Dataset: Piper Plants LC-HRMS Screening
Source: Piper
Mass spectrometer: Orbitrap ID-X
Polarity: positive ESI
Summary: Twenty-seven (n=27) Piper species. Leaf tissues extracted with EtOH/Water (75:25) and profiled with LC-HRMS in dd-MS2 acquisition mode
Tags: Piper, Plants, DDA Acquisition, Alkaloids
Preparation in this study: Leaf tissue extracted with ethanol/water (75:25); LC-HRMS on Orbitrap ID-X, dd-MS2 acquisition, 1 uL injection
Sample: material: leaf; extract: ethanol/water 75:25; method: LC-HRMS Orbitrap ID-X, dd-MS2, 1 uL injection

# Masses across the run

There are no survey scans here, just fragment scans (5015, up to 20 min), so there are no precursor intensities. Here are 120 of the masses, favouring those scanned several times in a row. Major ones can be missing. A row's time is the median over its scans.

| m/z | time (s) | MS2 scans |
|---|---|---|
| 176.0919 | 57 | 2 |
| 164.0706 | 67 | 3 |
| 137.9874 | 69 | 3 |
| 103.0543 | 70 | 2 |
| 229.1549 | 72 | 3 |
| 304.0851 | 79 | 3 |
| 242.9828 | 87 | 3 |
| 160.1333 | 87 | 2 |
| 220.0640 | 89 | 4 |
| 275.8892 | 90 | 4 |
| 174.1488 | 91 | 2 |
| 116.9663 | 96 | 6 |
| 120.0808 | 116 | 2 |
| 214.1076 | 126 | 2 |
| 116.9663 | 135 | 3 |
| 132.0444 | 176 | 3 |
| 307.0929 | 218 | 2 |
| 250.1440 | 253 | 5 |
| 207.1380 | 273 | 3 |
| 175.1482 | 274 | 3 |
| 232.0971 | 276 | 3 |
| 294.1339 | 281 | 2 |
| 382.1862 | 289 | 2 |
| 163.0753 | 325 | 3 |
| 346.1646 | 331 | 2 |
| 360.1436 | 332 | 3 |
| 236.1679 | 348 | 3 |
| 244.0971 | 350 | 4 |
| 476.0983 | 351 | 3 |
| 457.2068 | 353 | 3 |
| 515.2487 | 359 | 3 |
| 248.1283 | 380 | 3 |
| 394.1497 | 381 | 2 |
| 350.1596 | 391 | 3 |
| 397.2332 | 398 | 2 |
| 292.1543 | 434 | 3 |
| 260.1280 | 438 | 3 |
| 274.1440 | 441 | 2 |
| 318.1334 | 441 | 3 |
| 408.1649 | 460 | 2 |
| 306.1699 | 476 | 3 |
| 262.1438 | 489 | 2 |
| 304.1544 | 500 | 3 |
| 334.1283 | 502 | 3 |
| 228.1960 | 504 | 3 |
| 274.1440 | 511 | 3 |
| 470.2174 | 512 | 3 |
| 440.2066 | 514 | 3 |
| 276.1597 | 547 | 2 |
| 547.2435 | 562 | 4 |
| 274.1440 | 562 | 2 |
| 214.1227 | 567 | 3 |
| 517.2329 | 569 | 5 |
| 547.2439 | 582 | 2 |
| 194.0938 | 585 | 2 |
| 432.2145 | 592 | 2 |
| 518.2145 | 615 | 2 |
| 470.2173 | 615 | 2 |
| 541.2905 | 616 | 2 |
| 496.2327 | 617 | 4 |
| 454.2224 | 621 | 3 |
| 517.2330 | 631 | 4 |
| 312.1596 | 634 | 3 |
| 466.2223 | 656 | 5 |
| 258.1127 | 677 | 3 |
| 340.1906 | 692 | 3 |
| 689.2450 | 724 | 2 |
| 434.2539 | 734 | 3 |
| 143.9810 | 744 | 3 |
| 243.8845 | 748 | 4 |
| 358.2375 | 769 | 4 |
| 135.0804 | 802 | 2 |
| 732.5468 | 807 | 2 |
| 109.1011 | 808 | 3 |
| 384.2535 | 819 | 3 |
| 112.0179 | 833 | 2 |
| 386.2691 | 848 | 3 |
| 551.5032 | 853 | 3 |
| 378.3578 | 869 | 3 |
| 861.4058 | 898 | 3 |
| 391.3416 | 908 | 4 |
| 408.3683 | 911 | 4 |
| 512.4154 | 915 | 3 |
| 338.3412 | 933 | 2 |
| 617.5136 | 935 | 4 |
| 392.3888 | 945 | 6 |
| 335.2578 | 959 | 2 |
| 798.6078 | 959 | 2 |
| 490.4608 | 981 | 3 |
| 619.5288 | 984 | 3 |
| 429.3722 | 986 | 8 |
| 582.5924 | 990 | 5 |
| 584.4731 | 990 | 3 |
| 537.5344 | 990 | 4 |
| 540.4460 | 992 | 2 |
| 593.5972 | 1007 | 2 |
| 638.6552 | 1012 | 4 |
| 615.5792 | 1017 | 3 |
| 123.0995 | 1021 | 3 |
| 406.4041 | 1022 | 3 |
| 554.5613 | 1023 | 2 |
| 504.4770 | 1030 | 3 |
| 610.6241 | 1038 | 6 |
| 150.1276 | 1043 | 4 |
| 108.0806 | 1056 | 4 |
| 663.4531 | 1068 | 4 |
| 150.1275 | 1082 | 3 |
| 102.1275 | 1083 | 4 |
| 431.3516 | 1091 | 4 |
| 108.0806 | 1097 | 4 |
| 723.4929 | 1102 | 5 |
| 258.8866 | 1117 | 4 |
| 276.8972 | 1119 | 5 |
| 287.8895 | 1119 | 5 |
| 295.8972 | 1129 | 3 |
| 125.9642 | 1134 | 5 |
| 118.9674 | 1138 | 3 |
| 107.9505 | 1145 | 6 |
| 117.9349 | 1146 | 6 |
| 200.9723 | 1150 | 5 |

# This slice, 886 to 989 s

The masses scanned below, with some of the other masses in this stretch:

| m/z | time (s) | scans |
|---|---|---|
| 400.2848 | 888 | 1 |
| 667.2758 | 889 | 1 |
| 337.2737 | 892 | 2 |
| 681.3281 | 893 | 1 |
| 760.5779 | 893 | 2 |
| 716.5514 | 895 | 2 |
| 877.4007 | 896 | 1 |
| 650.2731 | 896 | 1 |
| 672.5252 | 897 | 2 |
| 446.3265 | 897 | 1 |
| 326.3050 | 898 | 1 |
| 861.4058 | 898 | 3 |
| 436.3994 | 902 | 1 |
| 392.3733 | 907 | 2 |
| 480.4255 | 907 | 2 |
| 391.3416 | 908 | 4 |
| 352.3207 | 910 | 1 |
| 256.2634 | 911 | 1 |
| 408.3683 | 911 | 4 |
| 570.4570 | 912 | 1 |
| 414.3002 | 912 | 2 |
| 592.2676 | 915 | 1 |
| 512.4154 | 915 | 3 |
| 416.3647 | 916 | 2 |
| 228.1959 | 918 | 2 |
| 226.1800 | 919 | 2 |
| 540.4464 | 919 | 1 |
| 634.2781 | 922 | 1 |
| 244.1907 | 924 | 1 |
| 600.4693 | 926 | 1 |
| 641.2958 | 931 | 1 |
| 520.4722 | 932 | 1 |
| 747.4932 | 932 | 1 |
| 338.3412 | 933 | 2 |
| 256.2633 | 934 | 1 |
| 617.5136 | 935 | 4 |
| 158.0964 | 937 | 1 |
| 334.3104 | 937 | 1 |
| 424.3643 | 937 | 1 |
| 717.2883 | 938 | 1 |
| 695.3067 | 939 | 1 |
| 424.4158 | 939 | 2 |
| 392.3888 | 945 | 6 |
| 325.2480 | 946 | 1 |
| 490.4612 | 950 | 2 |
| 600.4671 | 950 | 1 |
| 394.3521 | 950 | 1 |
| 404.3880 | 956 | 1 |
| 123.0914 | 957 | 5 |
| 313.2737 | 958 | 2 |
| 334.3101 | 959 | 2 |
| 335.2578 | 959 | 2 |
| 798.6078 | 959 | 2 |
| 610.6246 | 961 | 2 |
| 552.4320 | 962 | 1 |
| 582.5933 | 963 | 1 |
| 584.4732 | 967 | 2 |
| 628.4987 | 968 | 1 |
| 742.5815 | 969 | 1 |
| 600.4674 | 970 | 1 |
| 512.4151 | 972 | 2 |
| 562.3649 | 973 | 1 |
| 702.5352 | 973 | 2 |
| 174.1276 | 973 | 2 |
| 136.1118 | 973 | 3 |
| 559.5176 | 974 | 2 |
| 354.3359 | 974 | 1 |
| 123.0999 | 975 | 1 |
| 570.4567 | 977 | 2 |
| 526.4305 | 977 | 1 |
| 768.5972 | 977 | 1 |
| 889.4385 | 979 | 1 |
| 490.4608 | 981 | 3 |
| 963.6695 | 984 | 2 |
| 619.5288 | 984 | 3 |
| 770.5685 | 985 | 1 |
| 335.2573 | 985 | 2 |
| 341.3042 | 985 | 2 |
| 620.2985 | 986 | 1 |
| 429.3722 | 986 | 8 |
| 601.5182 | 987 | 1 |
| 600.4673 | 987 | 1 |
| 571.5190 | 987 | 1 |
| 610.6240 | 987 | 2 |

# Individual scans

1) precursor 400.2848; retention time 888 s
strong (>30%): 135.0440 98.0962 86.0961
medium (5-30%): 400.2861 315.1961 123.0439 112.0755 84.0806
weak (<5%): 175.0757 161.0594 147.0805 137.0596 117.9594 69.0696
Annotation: Likely formula C25H37NO3 ([M+H]+, ion C25H38NO3+). Class: Benzodioxoles.
Possible structures for C25H37NO3 [M+H]+ (probability):
  O=C(CCCCCCCCCCC=Cc1ccc2c(c1)OCO2)N1CCCCC1 (in silico) (18%)
  other (82%)
Peaks:
  69.0696 = C5H9+
  84.0806 = C5H10N+
  86.0961 = C5H12N+
  98.0962 = C6H12N+
  112.0755 = C6H10NO+
  123.0439 = C7H7O2+
  135.0440 = C8H7O2+
  161.0594 = C10H9O2+
  175.0757 = C11H11O2+
  315.1961 = C20H27O3+ (loss of C5H11N)
  400.2861 = C25H38NO3+ precursor

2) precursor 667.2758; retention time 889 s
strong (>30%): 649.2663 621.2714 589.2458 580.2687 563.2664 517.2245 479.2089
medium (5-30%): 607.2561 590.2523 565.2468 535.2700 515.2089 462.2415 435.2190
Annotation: Likely formula C37H38N4O8 ([M+H]+, ion C37H39N4O8+). Class: Tetrapyrroles and derivatives.
Possible structures for C37H38N4O8 [M+H]+ (probability):
  C=CC1=C(C)C2=NC1=CC1=NC(=C(CC)C1=CO)C=C1N=C3C(=C1C)C(=O)OC(O)(C(=O)OC)C3=C1NC(=C2)C(C)C1CCC(=O)OCC (17%)
  other (83%)
Peaks:
  435.2190 = C30H29NO2+•
  462.2415 = C32H32NO2+
  479.2089 = C31H29NO4+•
  565.2468 = C35H35NO6+•
  580.2687 = C36H38NO6+ (loss of CHN3O2)
  621.2714 = C36H37N4O6+ (loss of CH2O2)
  649.2663 = C37H37N4O7+ (loss of H2O)

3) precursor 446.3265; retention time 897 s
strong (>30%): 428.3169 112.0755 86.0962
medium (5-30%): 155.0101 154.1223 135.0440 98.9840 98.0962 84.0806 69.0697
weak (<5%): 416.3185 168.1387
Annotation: Composition C27H44NO4+; not identified further.
Peaks:
  69.0697 = C5H9+
  84.0806 = C5H10N+
  86.0962 = C5H12N+
  98.0962 = C6H12N+
  112.0755 = C6H10NO+
  135.0440 = C8H7O2+
  154.1223 = C9H16NO+
  168.1387 = C10H18NO+

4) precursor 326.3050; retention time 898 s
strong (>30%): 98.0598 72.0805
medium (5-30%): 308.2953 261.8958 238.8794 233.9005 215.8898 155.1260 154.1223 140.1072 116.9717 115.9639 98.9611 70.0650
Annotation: Candidate ion formulas, none certain: C20H40NO2+ 0.94. The first would be C20H39NO2 as [M+H]+. Under C20H40NO2+: fragment formulas: 308.2953 C20H38NO+, 154.1223 C9H16NO+, 140.1072 C8H14NO+, 98.0598 C5H8NO+, 72.0805 C4H10N+, 70.0650 C4H8N+. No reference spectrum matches.

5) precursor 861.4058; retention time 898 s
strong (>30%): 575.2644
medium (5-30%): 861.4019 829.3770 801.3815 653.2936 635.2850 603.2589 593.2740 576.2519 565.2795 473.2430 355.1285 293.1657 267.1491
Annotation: Losses from the precursor: CH4O to 829.3770, C2H4O2 to 801.3815. Formula: undetermined. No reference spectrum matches.

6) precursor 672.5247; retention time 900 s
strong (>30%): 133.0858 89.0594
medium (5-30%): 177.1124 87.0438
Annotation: Likely formula C34H70O11 ([M+NH4]+, ion C34H74NO11+).
Possible structures for C34H70O11 [M+NH4]+ (probability):
  CCCCCCCCCCCCCCOCCOCCOCCOCCOCCOCCOCCOCCOCCOCCO (28%)
  CCCCCCCCCCCCC(C)OCCOCCOCCOCCOCCOCCOCCOCCOCCOCCO (in silico) (5%)
  other (67%)
Peaks:
  87.0438 = C4H7O2+
  89.0594 = C4H9O2+
  133.0858 = C6H13O3+
  177.1124 = C8H17O4+

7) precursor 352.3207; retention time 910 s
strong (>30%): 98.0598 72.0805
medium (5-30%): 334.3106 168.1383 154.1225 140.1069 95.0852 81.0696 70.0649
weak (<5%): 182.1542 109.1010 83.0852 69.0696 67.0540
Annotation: Composition C22H42NO2+; not identified further.
Peaks:
  67.0540 = C5H7+
  69.0696 = C5H9+
  70.0649 = C4H8N+
  72.0805 = C4H10N+
  81.0696 = C6H9+
  95.0852 = C7H11+
  98.0598 = C5H8NO+
  109.1010 = C8H13+
  140.1069 = C8H14NO+
  154.1225 = C9H16NO+ (loss of C13H26O)
  168.1383 = C10H18NO+ (loss of C12H24O)
  334.3106 = C22H40NO+ (loss of H2O)

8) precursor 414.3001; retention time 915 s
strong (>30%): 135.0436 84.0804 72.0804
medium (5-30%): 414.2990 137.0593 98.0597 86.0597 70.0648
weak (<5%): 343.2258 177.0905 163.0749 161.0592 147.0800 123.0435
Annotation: Composition C26H40NO3+; not identified further. Class: Benzodioxoles.
Peaks:
  70.0648 = C4H8N+
  72.0804 = C4H10N+
  84.0804 = C5H10N+
  86.0597 = C4H8NO+
  98.0597 = C5H8NO+
  123.0435 = C7H7O2+
  135.0436 = C8H7O2+
  137.0593 = C8H9O2+
  163.0749 = C10H11O2+
  343.2258 = C22H31O3+ (loss of C4H9N)
  414.2990 = C26H40NO3+ precursor

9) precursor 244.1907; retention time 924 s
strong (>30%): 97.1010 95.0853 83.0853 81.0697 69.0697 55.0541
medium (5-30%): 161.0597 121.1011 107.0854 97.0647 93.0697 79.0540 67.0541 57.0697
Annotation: Composition C13H26NO3+; not identified further.
Peaks:
  55.0541 = C4H7+ (loss of C9H19NO3)
  57.0697 = C4H9+ (loss of C9H17NO3)
  67.0541 = C5H7+ (loss of C8H19NO3)
  69.0697 = C5H9+ (loss of C8H17NO3)
  79.0540 = C6H7+
  81.0697 = C6H9+ (loss of C7H17NO3)
  83.0853 = C6H11+ (loss of C7H15NO3)
  93.0697 = C7H9+
  95.0853 = C7H11+ (loss of C6H15NO3)
  97.0647 = C6H9O+ (loss of C7H17NO2)
  97.1010 = C7H13+ (loss of C6H13NO3)
  107.0854 = C8H11+
  121.1011 = C9H13+

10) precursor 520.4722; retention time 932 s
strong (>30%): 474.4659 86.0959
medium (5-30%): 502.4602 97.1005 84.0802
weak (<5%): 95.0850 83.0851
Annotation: Likely formula C33H61NO3 ([M+H]+, ion C33H62NO3+).
Peaks:
  84.0802 = C5H10N+
  86.0959 = C5H12N+
  95.0850 = C7H11+
  97.1005 = C7H13+
  474.4659 = C32H60NO+ (loss of CH2O2)
  502.4602 = C33H60NO2+ (loss of H2O)

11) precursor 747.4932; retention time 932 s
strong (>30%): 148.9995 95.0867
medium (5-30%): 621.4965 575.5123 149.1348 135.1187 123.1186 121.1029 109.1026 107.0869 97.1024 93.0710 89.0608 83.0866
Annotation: Composition C41H73NaO8P+; not identified further. Another ion of the same compound would help confirm this.

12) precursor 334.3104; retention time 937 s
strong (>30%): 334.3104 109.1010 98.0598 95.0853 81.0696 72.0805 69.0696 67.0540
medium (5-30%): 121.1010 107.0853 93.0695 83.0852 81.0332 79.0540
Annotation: Composition C22H40NO+; not identified further.
Peaks:
  67.0540 = C5H7+
  69.0696 = C5H9+
  72.0805 = C4H10N+
  79.0540 = C6H7+
  81.0332 = C5H5O+
  81.0696 = C6H9+
  83.0852 = C6H11+
  93.0695 = C7H9+
  95.0853 = C7H11+
  98.0598 = C5H8NO+
  107.0853 = C8H11+
  109.1010 = C8H13+
  121.1010 = C9H13+
  334.3104 = C22H40NO+ precursor

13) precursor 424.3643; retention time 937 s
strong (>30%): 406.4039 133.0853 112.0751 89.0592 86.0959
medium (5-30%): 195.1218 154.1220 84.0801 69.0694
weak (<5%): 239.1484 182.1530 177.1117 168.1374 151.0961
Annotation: By mass alone: 154.1220 C9H16NO+, 133.0853 C6H13O3+, 112.0751 C6H10NO+, 89.0592 C4H9O2+, 86.0959 C5H12N+, 84.0801 C5H10N+, 69.0694 C5H9+. Commonly read as 133.0853 (polyethylene glycol unit), 89.0592 (polyethylene glycol unit), 86.0959 (leucine or isoleucine immonium), though other structures fit. Formula: undetermined. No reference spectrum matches.

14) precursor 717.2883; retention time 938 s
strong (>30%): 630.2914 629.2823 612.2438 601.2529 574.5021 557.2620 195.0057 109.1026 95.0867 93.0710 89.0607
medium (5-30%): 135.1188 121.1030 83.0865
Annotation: Formula: undetermined. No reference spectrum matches.

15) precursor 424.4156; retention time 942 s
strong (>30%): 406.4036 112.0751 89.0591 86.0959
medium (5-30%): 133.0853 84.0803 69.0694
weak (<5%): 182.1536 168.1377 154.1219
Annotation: Likely formula C27H53NO2 ([M+H]+, ion C27H54NO2+).
Peaks:
  69.0694 = C5H9+
  84.0803 = C5H10N+
  86.0959 = C5H12N+
  112.0751 = C6H10NO+
  154.1219 = C9H16NO+
  168.1377 = C10H18NO+
  406.4036 = C27H52NO+ (loss of H2O)

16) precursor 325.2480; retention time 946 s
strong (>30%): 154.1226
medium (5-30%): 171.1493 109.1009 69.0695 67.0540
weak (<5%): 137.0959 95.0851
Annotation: Likely formula C18H32N2O3 ([M+H]+, ion C18H33N2O3+).
Peaks:
  67.0540 = C5H7+
  69.0695 = C5H9+
  95.0851 = C7H11+
  109.1009 = C8H13+
  154.1226 = C9H16NO+ (loss of C9H17NO2)
  171.1493 = C9H19N2O+ (loss of C9H14O2)

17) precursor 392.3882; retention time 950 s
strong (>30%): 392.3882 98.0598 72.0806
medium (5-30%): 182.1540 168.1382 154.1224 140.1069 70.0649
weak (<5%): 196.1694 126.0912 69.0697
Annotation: Composition C26H50NO+; not identified further. Class: Pyrrolidines.
Peaks:
  70.0649 = C4H8N+
  72.0806 = C4H10N+
  98.0598 = C5H8NO+
  140.1069 = C8H14NO+
  154.1224 = C9H16NO+
  168.1382 = C10H18NO+
  182.1540 = C11H20NO+
  392.3882 = C26H50NO+ precursor

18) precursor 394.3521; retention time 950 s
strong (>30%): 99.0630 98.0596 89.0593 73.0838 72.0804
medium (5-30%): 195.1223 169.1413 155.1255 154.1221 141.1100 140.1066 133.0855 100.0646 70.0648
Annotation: Composition C21H48NO5+; not identified further. This scan alone may not settle the call.
Peaks:
  154.1221 = C9H16NO+
  195.1223 = C8H19O5+ (loss of C13H29N)

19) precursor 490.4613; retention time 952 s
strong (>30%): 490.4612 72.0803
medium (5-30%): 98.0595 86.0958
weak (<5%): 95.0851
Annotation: The ion is best explained as C32H60NO2+.
Peaks:
  72.0803 = C4H10N+
  86.0958 = C5H12N+
  98.0595 = C5H8NO+
  490.4612 = C32H60NO2+ precursor

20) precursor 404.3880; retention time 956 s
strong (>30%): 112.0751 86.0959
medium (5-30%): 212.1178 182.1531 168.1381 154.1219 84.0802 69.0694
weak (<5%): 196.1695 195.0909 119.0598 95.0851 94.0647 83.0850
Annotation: Likely formula C27H49NO ([M+H]+, ion C27H50NO+).
Peaks:
  69.0694 = C5H9+
  84.0802 = C5H10N+
  86.0959 = C5H12N+
  95.0851 = C7H11+
  112.0751 = C6H10NO+
  154.1219 = C9H16NO+
  168.1381 = C10H18NO+
  182.1531 = C11H20NO+
  196.1695 = C12H22NO+

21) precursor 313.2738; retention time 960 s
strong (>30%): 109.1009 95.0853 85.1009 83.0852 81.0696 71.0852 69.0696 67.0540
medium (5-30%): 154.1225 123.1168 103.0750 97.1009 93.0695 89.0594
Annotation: Composition C19H37O3+; not identified further. Class: Glycerolipids.
Peaks:
  67.0540 = C5H7+
  69.0696 = C5H9+
  71.0852 = C5H11+
  81.0696 = C6H9+
  83.0852 = C6H11+
  85.1009 = C6H13+
  93.0695 = C7H9+
  95.0853 = C7H11+
  97.1009 = C7H13+
  103.0750 = C5H11O2+
  109.1009 = C8H13+
  123.1168 = C9H15+ (loss of C10H22O3)

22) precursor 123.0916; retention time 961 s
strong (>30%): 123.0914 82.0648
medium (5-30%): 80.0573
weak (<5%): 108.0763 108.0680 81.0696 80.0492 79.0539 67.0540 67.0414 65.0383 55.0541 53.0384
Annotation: Formula C7H10N2, ion [M+H]+. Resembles 2,3,5-Trimethylpyrazine (Cc1cnc(C)c(C)n1) but not peak for peak; possibly an isomer. (Organoheterocyclic compounds / Diazines).
Peaks:
  53.0384 = C4H5+ (loss of C3H6N2)
  55.0541 = C4H7+ (loss of C3H4N2)
  80.0492 = C5H6N+ (loss of C2H5N)
  82.0648 = C5H8N+ (loss of C2H3N)
  123.0914 = C7H11N2+ precursor

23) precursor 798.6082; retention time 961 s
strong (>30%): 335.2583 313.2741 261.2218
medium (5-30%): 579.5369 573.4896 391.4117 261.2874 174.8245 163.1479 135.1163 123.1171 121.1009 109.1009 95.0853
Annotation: By mass alone: 163.1479 C12H19+, 135.1163 C10H15+, 123.1171 C9H15+, 121.1009 C9H13+, 109.1009 C8H13+, 95.0853 C7H11+. Formula: undetermined. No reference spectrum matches.

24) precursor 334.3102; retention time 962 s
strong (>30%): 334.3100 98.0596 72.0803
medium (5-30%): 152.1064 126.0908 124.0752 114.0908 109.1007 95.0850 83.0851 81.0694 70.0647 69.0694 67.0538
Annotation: Composition C22H40NO+; not identified further. Class: Pyrrolidines.
Peaks:
  67.0538 = C5H7+
  69.0694 = C5H9+
  70.0647 = C4H8N+
  72.0803 = C4H10N+
  81.0694 = C6H9+
  83.0851 = C6H11+
  95.0850 = C7H11+
  98.0596 = C5H8NO+
  109.1007 = C8H13+
  114.0908 = C6H12NO+
  124.0752 = C7H10NO+
  126.0908 = C7H12NO+
  152.1064 = C9H14NO+ (loss of C13H26)
  334.3100 = C22H40NO+ precursor

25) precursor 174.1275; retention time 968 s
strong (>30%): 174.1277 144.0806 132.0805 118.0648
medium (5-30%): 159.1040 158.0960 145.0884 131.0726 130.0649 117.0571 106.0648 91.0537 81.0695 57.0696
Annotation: [M+H]+ of 2,2,4-Trimethyl-1,2-dihydroquinoline (C12H15N); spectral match. CC1=CC(C)(C)Nc2ccccc21. Belongs to Quinolines and derivatives.
Peaks:
  57.0696 = C4H9+ (loss of C8H7N)
  91.0537 = C7H7+ (loss of C5H9N)
  106.0648 = C7H8N+ (loss of C5H8)
  117.0571 = C8H7N+•
  118.0648 = C8H8N+ (loss of C4H8)
  130.0649 = C9H8N+ (loss of C3H8)
  131.0726 = C9H9N+•
  132.0805 = C9H10N+ (loss of C3H6)
  144.0806 = C10H10N+ (loss of C2H6)
  145.0884 = C10H11N+•
  158.0960 = C11H12N+ (loss of CH4)
  159.1040 = C11H13N+•
  174.1277 = C12H16N+ precursor

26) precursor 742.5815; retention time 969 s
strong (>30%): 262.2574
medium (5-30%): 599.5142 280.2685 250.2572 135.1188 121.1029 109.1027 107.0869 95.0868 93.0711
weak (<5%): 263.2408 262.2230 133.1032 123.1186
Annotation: Tentative composition C42H80NO9+. Much of the strong signal is not assigned to this ion.

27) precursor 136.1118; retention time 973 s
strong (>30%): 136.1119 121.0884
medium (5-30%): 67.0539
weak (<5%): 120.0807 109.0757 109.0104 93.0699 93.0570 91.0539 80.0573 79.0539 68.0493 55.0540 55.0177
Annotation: Composition C9H14N+; not identified further.
Peaks:
  55.0540 = C4H7+ (loss of C5H7N)
  67.0539 = C5H7+ (loss of C4H7N)
  68.0493 = C4H6N+ (loss of C5H8)
  79.0539 = C6H7+ (loss of C3H7N)
  91.0539 = C7H7+ (loss of C2H7N)
  93.0699 = C7H9+ (loss of C2H5N)
  120.0807 = C8H10N+ (loss of CH4)
  121.0884 = C8H11N+•
  136.1119 = C9H14N+ precursor

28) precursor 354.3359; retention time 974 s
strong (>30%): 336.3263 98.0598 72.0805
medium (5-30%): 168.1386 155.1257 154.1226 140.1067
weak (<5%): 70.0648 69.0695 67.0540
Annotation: Likely formula C22H43NO2 ([M+H]+, ion C22H44NO2+). Class: Pyrrolidines.
Possible structures for C22H43NO2 [M+H]+ (probability):
  12-hydroxy-1-pyrrolidin-1-yloctadecan-1-one, CCCCCCC(O)CCCCCCCCCCC(=O)N1CCCC1 (21%)
  other (79%)
Peaks:
  69.0695 = C5H9+
  70.0648 = C4H8N+
  72.0805 = C4H10N+
  98.0598 = C5H8NO+
  140.1067 = C8H14NO+
  154.1226 = C9H16NO+
  168.1386 = C10H18NO+ (loss of C12H26O)
  336.3263 = C22H42NO+ (loss of H2O)

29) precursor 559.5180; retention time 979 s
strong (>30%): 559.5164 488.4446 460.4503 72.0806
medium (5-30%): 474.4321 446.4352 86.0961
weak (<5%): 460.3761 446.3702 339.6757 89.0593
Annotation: Tentatively N-[2-(hexadecanoylamino)ethyl]hexadecanamide, CCCCCCCCCCCCCCCC(=O)NCCNC(=O)CCCCCCCCCCCCCCC or a related isomer (C34H68N2O2, [M+Na]+). Class: Fatty Acyls. Another ion of the same compound would help confirm this.
Peaks:
  72.0806 = C4H10N+
  86.0961 = C5H12N+
  446.4352 = C30H56NO+
  460.4503 = C31H58NO+
  488.4446 = C30H59NNaO2+ (loss of C4H9N)
  559.5164 = C34H68N2NaO2+ precursor

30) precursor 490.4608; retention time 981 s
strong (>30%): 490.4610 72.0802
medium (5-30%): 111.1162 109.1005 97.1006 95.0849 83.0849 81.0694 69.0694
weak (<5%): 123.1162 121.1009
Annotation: Candidate ion formulas, none certain: C32H60NO2+ 0.70. Under C32H60NO2+: assigned product ions: 123.1162 C9H15+, 111.1162 C8H15+, 109.1005 C8H13+, 97.1006 C7H13+, 95.0849 C7H11+, 83.0849 C6H11+, 81.0694 C6H9+, 72.0802 C4H10N+, 69.0694 C5H9+. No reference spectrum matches.

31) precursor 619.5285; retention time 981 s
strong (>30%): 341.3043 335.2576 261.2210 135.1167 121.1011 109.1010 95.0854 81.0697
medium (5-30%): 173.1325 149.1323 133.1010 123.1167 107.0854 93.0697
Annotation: Likely formula C39H70O5 ([M+H]+, ion C39H71O5+). Class: Glycerolipids.
Peaks:
  81.0697 = C6H9+
  93.0697 = C7H9+
  95.0854 = C7H11+
  107.0854 = C8H11+
  109.1010 = C8H13+
  121.1011 = C9H13+
  123.1167 = C9H15+
  133.1010 = C10H13+
  135.1167 = C10H15+
  149.1323 = C11H17+
  173.1325 = C13H17+
  261.2210 = C18H29O+
  335.2576 = C21H35O3+
  341.3043 = C21H41O3+

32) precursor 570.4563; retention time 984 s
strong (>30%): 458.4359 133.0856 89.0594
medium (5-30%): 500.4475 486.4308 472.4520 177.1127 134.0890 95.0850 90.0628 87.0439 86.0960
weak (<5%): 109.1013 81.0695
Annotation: Tentative composition C29H64NO9+. This scan alone may not settle the call.
Possible structures for C29H60O9 [M+NH4]+ (probability):
  CCCCCCCCCCCC(C)OCCOCCOCCOCCOCCOCCOCCOCCO (12%)
  CCCCCCCCCCCCCOCCOCCOCCOCCOCCOCCOCCOCCO (6%)
  other (82%)
Peaks:
  81.0695 = C6H9+
  87.0439 = C4H7O2+
  89.0594 = C4H9O2+
  95.0850 = C7H11+
  133.0856 = C6H13O3+
  177.1127 = C8H17O4+

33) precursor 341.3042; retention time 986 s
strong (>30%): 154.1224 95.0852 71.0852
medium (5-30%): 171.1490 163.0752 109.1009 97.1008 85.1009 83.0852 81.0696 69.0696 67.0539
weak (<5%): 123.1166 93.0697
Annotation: Tentative composition C21H41O3+.
Peaks:
  67.0539 = C5H7+
  69.0696 = C5H9+
  71.0852 = C5H11+
  81.0696 = C6H9+
  83.0852 = C6H11+
  85.1009 = C6H13+
  93.0697 = C7H9+
  95.0852 = C7H11+
  97.1008 = C7H13+
  109.1009 = C8H13+
  123.1166 = C9H15+

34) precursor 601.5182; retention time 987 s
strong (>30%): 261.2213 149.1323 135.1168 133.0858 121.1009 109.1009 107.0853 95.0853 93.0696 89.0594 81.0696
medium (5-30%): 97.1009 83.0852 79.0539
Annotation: Elutes with scan 31, and the two masses fit one molecule, C39H70O5, as [M+H]+ there and [M+H-H2O]+ here. The ion is then C39H69O4+.
Peaks:
  79.0539 = C6H7+
  81.0696 = C6H9+
  83.0852 = C6H11+
  93.0696 = C7H9+
  95.0853 = C7H11+
  97.1009 = C7H13+
  107.0853 = C8H11+
  109.1009 = C8H13+
  121.1009 = C9H13+
  135.1168 = C10H15+
  149.1323 = C11H17+
  261.2213 = C18H29O+

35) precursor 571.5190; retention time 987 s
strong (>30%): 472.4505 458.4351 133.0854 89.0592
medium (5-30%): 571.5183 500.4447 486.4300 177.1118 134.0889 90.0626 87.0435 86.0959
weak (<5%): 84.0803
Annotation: By mass alone: 133.0854 C6H13O3+, 89.0592 C4H9O2+, 87.0435 C4H7O2+, 86.0959 C5H12N+. Commonly read as 133.0854 (polyethylene glycol unit), 89.0592 (polyethylene glycol unit), 86.0959 (leucine or isoleucine immonium), though other structures fit. Formula: undetermined. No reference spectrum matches.

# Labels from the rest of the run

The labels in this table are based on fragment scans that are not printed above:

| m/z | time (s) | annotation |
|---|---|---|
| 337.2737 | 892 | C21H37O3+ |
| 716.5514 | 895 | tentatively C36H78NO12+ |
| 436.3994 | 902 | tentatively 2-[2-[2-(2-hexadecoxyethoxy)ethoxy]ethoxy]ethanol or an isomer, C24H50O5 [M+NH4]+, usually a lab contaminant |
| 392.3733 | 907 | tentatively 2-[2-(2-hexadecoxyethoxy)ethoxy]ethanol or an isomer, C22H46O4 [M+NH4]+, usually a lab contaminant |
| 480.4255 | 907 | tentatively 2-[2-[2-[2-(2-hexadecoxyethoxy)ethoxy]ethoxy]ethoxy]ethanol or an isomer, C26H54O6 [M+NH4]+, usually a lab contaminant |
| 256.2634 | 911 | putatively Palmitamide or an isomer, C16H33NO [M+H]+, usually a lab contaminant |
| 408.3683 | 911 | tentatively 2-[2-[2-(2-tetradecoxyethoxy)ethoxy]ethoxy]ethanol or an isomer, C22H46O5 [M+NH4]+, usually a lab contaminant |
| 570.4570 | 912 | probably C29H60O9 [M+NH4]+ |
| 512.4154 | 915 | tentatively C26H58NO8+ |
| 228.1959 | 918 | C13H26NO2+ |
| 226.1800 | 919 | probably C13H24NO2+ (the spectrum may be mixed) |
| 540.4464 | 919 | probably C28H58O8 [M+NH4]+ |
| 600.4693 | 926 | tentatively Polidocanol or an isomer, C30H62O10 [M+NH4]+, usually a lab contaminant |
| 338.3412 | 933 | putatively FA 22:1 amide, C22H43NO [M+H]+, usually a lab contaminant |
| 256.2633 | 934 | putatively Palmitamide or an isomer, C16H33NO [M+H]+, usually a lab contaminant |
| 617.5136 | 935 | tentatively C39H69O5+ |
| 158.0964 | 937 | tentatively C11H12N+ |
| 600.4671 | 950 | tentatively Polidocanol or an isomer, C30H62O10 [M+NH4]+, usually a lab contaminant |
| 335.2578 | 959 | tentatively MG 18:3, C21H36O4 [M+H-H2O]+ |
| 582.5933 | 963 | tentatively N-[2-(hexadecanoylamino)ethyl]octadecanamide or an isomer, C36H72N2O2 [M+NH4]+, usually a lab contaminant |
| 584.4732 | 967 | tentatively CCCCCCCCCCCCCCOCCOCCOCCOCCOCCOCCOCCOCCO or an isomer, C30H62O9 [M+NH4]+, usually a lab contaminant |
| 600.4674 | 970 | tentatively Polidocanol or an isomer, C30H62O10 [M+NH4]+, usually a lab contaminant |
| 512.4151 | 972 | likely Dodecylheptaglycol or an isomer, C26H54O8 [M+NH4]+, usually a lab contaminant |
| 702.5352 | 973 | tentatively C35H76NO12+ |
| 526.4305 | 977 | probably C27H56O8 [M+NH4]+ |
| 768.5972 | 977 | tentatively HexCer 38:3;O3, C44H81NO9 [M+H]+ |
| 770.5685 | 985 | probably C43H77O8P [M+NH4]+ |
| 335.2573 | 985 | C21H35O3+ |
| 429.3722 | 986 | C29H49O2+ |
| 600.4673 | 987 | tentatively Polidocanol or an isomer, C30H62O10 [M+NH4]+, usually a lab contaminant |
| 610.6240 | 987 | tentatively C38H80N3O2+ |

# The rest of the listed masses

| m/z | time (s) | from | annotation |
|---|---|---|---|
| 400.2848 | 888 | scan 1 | probably C25H37NO3 [M+H]+ |
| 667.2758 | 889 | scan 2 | probably C37H38N4O8 [M+H]+ |
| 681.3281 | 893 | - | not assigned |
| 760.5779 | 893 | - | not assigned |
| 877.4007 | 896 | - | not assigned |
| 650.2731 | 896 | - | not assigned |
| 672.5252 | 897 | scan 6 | probably C34H70O11 [M+NH4]+ |
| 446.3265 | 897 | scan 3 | C27H44NO4+ |
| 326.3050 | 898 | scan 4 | not assigned |
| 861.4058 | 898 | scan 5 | not assigned |
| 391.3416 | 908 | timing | probably [M+H]+ of the molecule that gives 408.3683 (C22H46O5), usually a lab contaminant |
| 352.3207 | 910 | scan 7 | C22H42NO2+ |
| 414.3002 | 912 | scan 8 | C26H40NO3+ |
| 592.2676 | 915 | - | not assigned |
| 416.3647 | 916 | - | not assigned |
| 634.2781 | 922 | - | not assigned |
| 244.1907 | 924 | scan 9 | C13H26NO3+ |
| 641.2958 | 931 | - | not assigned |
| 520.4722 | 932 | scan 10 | probably C33H61NO3 [M+H]+ |
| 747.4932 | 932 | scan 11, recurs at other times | probably C41H73NaO8P+ (perhaps background, or a peak's tail) |
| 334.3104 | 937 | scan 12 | C22H40NO+ |
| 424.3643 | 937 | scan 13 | not assigned |
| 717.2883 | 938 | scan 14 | not assigned |
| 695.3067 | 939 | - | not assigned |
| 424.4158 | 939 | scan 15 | probably C27H53NO2 [M+H]+ |
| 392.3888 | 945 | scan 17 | C26H50NO+ |
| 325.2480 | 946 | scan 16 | probably C18H32N2O3 [M+H]+ |
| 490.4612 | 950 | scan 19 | C32H60NO2+ |
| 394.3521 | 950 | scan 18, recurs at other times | probably C21H48NO5+ (perhaps background, or a peak's tail) |
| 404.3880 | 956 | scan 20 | probably C27H49NO [M+H]+ |
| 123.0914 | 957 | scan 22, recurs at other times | tentatively 2,3,5-Trimethylpyrazine or an isomer, C7H10N2 [M+H]+ (perhaps background, or a peak's tail) |
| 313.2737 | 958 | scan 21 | C19H37O3+ |
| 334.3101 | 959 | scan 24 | C22H40NO+ |
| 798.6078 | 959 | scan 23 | not assigned |
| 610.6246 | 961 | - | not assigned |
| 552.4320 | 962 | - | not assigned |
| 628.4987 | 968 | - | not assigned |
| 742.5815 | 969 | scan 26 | tentatively C42H80NO9+ (the spectrum may be mixed) |
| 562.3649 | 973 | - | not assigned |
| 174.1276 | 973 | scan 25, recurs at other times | putatively 2,2,4-Trimethyl-1,2-dihydroquinoline, C12H15N [M+H]+, usually a lab contaminant (perhaps background, or a peak's tail) |
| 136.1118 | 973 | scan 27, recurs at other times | C9H14N+ (perhaps background, or a peak's tail) |
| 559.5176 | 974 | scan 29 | tentatively N-[2-(hexadecanoylamino)ethyl]hexadecanamide or an isomer, C34H68N2O2 [M+Na]+, usually a lab contaminant |
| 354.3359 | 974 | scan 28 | probably C22H43NO2 [M+H]+ |
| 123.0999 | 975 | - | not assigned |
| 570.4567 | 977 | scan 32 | tentatively C29H64NO9+ |
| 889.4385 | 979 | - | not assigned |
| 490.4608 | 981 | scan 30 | not assigned |
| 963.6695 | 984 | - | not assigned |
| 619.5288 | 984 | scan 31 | probably C39H70O5 [M+H]+ |
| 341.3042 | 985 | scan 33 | tentatively C21H41O3+ |
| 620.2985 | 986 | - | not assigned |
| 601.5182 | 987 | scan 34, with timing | probably [M+H-H2O]+ of the molecule that gives 619.5288 (C39H70O5) |
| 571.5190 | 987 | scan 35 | not assigned |

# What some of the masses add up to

- At 911 s, 2 masses probably come from one molecule, tentatively 2-[2-[2-(2-tetradecoxyethoxy)ethoxy]ethoxy]ethanol or an isomer (C22H46O5), usually a lab contaminant: 408.3683 [M+NH4]+ and 391.3416 [M+H]+.
- At 984 s, 2 masses probably come from one molecule, C39H70O5: 619.5288 [M+H]+ and 601.5182 [M+H-H2O]+.